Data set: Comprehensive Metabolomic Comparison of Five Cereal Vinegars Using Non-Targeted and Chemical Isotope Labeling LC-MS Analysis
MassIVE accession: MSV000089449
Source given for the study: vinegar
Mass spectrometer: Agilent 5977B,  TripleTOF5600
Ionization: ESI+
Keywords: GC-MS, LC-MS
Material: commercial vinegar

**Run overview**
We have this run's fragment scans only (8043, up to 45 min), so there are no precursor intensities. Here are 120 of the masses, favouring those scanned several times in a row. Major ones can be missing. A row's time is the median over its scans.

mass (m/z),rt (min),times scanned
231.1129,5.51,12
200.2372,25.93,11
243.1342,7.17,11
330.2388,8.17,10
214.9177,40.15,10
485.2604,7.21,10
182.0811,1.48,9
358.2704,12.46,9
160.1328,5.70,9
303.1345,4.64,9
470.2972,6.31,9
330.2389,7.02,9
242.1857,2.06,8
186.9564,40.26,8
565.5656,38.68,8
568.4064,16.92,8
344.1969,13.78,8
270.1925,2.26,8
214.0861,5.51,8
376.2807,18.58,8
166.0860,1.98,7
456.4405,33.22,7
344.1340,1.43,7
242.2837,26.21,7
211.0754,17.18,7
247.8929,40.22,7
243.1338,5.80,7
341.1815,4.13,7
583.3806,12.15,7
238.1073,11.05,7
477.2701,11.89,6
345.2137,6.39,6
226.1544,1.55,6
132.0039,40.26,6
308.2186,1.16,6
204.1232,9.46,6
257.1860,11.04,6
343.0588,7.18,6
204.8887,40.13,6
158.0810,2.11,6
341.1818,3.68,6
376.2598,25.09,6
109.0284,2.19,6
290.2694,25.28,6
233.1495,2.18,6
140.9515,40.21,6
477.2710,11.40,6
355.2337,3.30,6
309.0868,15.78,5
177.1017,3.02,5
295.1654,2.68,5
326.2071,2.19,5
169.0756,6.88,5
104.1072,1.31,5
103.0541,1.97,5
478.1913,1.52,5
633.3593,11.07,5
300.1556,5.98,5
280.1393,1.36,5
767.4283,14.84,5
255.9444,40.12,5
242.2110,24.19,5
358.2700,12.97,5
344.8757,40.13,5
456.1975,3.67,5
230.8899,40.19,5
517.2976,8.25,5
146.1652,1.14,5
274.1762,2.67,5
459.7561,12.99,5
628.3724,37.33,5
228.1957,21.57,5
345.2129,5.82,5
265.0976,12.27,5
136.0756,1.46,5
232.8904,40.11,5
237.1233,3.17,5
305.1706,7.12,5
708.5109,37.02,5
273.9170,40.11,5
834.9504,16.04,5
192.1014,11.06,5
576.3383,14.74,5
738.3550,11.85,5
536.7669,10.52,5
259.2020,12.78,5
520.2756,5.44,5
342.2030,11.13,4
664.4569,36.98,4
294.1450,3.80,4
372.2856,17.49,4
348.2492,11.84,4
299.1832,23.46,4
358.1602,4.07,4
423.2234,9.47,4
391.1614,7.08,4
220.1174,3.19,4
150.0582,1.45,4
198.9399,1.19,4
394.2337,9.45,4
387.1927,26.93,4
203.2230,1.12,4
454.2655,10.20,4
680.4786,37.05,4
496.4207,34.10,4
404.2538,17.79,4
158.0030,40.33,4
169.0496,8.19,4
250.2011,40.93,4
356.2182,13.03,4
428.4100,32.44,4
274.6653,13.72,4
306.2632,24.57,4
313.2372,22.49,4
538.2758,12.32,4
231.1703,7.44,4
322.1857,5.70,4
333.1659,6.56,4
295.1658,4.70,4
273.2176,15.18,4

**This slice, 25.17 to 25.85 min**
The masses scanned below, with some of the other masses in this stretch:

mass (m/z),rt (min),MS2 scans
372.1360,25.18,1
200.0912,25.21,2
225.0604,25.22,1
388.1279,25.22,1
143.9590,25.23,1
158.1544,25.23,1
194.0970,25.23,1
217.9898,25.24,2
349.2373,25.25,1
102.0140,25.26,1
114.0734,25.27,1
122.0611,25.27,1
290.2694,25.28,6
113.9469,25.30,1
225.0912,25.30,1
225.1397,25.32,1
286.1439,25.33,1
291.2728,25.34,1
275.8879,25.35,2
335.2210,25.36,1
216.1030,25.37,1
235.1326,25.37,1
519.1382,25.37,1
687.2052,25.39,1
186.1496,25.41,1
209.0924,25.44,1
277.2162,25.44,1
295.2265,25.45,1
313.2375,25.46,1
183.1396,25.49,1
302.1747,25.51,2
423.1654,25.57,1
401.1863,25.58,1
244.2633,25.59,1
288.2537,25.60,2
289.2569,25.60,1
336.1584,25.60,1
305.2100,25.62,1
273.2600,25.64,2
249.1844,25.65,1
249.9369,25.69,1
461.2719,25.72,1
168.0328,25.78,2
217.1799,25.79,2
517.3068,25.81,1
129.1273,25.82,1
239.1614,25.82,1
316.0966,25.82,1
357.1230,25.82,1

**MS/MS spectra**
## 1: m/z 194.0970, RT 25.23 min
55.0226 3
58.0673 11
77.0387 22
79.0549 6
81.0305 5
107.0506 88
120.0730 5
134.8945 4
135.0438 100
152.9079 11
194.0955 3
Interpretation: No confident formula. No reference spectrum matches.

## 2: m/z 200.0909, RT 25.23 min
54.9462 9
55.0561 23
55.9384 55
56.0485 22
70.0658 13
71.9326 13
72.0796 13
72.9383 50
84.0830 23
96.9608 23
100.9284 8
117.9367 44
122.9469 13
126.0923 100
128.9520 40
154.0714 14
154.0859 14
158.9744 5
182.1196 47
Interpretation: Mass differences fit CH2O2 to 154.0859. Small ions: 126.0923 C7H12NO+, 70.0658 C4H8N+. No confident formula. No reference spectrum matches.

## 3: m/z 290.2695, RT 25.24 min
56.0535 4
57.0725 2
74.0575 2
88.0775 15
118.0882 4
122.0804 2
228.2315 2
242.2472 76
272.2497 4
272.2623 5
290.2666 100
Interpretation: Formula candidates: C16H36NO3+, score 0.69. The first would be C16H35NO3 as [M+H]+. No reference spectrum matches.

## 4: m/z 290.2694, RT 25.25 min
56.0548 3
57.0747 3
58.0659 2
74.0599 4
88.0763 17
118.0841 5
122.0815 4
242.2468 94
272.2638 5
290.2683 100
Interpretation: The ion is C16H36NO3+. This scan alone may not settle the call.

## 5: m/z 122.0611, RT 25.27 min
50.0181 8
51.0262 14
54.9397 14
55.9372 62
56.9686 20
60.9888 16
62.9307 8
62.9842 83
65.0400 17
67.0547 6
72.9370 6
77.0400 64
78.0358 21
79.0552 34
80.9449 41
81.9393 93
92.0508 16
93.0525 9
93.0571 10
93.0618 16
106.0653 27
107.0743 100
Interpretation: Mass differences fit CH2O to 92.0508, HNCO to 79.0552, CH3NO to 77.0400. Small ions: 106.0653 C7H8N+, 79.0552 C6H7+, 67.0547 C5H7+. No confident formula. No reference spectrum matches.

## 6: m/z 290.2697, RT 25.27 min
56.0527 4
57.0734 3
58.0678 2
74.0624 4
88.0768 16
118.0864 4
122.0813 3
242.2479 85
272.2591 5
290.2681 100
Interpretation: Likely formula C16H35NO3 ([M+H]+, ion C16H36NO3+). Likely class: Organonitrogen compounds.
Candidates for C16H35NO3 [M+H]+, with the chance of each:
  N,N-bis(2-hydroxyethyl)dodecan-1-amine oxide, CCCCCCCCCCCC[N+]([O-])(CCO)CCO 0.46
  something else 0.54
Peak formulas, by exact mass:
  m/z 88.0768 C4H10NO+
  m/z 118.0864 C5H12NO2+ loss of C11H24O
  m/z 242.2479 C15H32NO+ loss of CH4O2
  m/z 272.2591 C16H34NO2+ loss of H2O
  m/z 290.2681 C16H36NO3+ (precursor)

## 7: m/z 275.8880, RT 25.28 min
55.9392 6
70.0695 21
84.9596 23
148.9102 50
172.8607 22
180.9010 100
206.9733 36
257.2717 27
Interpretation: Reads as inorganic or metal-containing ion.

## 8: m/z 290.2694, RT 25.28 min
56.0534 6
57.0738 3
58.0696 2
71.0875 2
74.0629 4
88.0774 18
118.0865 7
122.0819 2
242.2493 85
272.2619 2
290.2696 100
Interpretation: Likely formula C16H35NO3 ([M+H]+, ion C16H36NO3+). Likely class: Organonitrogen compounds. This scan alone may not settle the call.
Candidates for C16H35NO3 [M+H]+, with the chance of each:
  N,N-bis(2-hydroxyethyl)dodecan-1-amine oxide, CCCCCCCCCCCC[N+]([O-])(CCO)CCO 0.42
  something else 0.58
Peak formulas, by exact mass:
  m/z 118.0865 C5H12NO2+ loss of C11H24O
  m/z 242.2493 C15H32NO+ loss of CH4O2
  m/z 290.2696 C16H36NO3+ (precursor)

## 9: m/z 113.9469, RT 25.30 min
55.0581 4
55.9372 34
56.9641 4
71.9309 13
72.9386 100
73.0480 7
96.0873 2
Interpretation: Reads as inorganic or metal-containing ion.

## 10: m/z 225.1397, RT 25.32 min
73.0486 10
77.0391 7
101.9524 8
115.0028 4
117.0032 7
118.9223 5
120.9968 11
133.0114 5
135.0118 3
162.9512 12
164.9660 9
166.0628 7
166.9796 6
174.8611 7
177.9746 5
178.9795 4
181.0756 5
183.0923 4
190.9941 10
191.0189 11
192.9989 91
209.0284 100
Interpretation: Ion formula probably C15H17N2+. The call may need more than this one scan. Much of the strong signal is not assigned to this ion.

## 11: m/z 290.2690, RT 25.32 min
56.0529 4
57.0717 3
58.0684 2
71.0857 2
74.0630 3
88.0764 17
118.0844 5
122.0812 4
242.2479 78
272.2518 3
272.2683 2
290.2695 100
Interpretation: Likely formula C16H35NO3 ([M+H]+, ion C16H36NO3+). Likely class: Organonitrogen compounds. This scan alone may not settle the call.
Candidates for C16H35NO3 [M+H]+, with the chance of each:
  N,N-bis(2-hydroxyethyl)dodecan-1-amine oxide, CCCCCCCCCCCC[N+]([O-])(CCO)CCO 0.42
  something else 0.58
Peak formulas, by exact mass:
  m/z 88.0764 C4H10NO+
  m/z 122.0812 C4H12NO3+ loss of C12H24
  m/z 242.2479 C15H32NO+ loss of CH4O2
  m/z 290.2695 C16H36NO3+ (precursor)

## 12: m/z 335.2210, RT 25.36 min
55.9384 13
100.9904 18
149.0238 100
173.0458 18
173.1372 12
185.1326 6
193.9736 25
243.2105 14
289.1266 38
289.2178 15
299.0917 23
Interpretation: The ion is C20H31O4+.

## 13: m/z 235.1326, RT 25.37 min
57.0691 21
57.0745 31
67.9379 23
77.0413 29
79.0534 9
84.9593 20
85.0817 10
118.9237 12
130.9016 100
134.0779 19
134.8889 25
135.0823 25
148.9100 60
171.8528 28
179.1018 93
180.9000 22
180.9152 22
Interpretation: Ion formula probably C14H19O3+. This scan alone may not settle the call. Much of the strong signal is not assigned to this ion.

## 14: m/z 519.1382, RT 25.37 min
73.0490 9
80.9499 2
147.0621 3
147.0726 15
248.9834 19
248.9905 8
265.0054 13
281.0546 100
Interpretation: Reads as siloxane background ion.

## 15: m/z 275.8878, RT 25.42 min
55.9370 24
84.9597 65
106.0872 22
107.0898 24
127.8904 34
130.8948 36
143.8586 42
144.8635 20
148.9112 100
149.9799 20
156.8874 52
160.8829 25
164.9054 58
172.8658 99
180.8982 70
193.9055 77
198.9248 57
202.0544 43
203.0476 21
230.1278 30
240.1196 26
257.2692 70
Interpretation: Reads as inorganic or metal-containing ion.

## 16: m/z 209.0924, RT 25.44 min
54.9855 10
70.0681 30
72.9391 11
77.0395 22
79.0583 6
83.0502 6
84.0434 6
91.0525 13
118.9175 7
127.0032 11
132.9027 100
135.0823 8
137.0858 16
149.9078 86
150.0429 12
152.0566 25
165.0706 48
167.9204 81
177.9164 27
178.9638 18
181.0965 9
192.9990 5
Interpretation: Small ions: 83.0502 C5H7O+, 77.0395 C6H5+. No confident formula. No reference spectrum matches.

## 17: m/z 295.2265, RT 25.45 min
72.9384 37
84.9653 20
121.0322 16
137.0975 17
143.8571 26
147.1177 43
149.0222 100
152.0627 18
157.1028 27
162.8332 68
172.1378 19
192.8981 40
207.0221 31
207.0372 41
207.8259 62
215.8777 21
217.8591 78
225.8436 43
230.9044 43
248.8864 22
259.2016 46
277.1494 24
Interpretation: Ion formula probably C18H31O3+. Much of the strong signal is not assigned to this ion.

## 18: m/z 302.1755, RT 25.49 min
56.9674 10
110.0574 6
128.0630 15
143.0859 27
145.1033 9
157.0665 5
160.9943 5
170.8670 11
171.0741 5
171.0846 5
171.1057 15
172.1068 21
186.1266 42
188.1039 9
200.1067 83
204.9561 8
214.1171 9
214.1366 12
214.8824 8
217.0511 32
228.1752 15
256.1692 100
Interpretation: Mass differences fit C2H2O3 to 228.1752. Small ions: 143.0859 C11H11+. No confident formula. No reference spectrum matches.

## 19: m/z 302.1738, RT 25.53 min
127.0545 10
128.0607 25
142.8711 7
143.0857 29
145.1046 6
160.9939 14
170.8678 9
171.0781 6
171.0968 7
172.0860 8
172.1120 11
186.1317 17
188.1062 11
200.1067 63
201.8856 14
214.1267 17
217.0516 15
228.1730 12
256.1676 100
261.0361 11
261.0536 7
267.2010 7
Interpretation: Ion formula probably C18H24NO3+. This scan alone may not settle the call.

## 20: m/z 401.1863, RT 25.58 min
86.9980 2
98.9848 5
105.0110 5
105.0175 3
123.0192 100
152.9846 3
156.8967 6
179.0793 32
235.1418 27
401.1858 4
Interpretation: Likely calcium adduct ion: CaC18H33O7+.

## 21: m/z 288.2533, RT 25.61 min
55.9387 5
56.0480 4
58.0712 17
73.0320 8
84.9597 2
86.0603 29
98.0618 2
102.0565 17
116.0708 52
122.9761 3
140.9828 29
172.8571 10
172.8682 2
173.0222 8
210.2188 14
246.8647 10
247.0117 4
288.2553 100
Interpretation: Ion formula probably C16H34NO3+.

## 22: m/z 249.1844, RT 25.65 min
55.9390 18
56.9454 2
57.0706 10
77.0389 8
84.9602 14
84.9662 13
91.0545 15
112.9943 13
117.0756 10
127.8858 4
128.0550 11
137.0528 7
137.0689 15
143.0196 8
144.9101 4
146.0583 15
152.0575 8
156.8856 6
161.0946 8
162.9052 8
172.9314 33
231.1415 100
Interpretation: Ion formula probably C16H25O2+. The call may need more than this one scan. Much of the strong signal is not assigned to this ion.

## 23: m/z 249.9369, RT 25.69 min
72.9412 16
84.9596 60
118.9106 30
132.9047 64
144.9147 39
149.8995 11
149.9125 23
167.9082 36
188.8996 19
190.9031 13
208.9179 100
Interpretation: Reads as inorganic or metal-containing ion.

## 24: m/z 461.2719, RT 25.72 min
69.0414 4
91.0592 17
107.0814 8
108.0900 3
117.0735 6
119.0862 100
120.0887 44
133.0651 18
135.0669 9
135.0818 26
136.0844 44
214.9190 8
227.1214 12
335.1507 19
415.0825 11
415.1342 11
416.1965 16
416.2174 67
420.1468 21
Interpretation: Ion formula probably C22H38N4NaO5+. The call may need more than this one scan.
Peak formulas, by exact mass:
  m/z 107.0814 C3H11N2O2+
  m/z 119.0862 C9H11+
  m/z 133.0651 C9H9O+
  m/z 135.0669 C6H7N4+
  m/z 136.0844 C5H11N3Na+
  m/z 416.2174 C20H31N3NaO5+ loss of C2H7N

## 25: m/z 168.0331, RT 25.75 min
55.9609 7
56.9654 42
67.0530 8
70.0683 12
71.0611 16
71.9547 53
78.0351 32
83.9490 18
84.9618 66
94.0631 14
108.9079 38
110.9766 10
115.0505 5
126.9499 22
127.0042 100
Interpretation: No confident formula. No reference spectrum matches.

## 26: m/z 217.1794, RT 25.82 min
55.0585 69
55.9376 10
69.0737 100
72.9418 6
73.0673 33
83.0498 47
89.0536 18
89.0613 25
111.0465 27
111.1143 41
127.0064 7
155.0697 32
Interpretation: The ion is C12H25O3+. This scan alone may not settle the call. Much of the strong signal is not assigned to this ion.

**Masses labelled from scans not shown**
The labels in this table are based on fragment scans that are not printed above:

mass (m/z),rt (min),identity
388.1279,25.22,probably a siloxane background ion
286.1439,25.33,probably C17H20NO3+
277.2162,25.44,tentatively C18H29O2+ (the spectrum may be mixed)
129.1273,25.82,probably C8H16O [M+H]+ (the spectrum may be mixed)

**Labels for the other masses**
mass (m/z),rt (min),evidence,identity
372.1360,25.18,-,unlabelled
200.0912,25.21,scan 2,unlabelled
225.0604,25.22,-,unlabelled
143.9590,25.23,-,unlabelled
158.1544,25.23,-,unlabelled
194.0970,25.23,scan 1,unlabelled
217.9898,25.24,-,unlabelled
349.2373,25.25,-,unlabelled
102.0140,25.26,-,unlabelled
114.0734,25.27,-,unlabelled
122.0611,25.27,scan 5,unlabelled
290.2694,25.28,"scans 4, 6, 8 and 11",probably C16H35NO3 [M+H]+
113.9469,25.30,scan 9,probably an inorganic or metal-containing ion
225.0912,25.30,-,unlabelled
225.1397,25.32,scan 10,tentatively C15H17N2+ (the spectrum may be mixed)
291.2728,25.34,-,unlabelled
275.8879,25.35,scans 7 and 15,probably an inorganic or metal-containing ion
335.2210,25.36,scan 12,probably C20H31O4+
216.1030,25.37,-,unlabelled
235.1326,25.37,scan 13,tentatively C14H19O3+ (the spectrum may be mixed)
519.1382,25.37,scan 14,probably a siloxane background ion
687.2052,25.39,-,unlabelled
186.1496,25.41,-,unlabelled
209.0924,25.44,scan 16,unlabelled
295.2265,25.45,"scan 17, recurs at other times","tentatively C18H31O3+ (the spectrum may be mixed) (perhaps background, or a peak's tail)"
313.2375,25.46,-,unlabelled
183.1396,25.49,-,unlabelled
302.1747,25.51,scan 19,tentatively C18H24NO3+
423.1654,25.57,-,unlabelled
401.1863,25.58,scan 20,probably a calcium adduct ion
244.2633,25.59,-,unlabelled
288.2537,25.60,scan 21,tentatively C16H34NO3+
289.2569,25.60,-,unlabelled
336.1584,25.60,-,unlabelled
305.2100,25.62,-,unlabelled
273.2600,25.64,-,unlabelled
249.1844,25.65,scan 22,tentatively C16H25O2+ (the spectrum may be mixed)
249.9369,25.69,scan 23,probably an inorganic or metal-containing ion
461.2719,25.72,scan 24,tentatively C22H38N4NaO5+
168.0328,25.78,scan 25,unlabelled
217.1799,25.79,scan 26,probably C12H25O3+ (the spectrum may be mixed)
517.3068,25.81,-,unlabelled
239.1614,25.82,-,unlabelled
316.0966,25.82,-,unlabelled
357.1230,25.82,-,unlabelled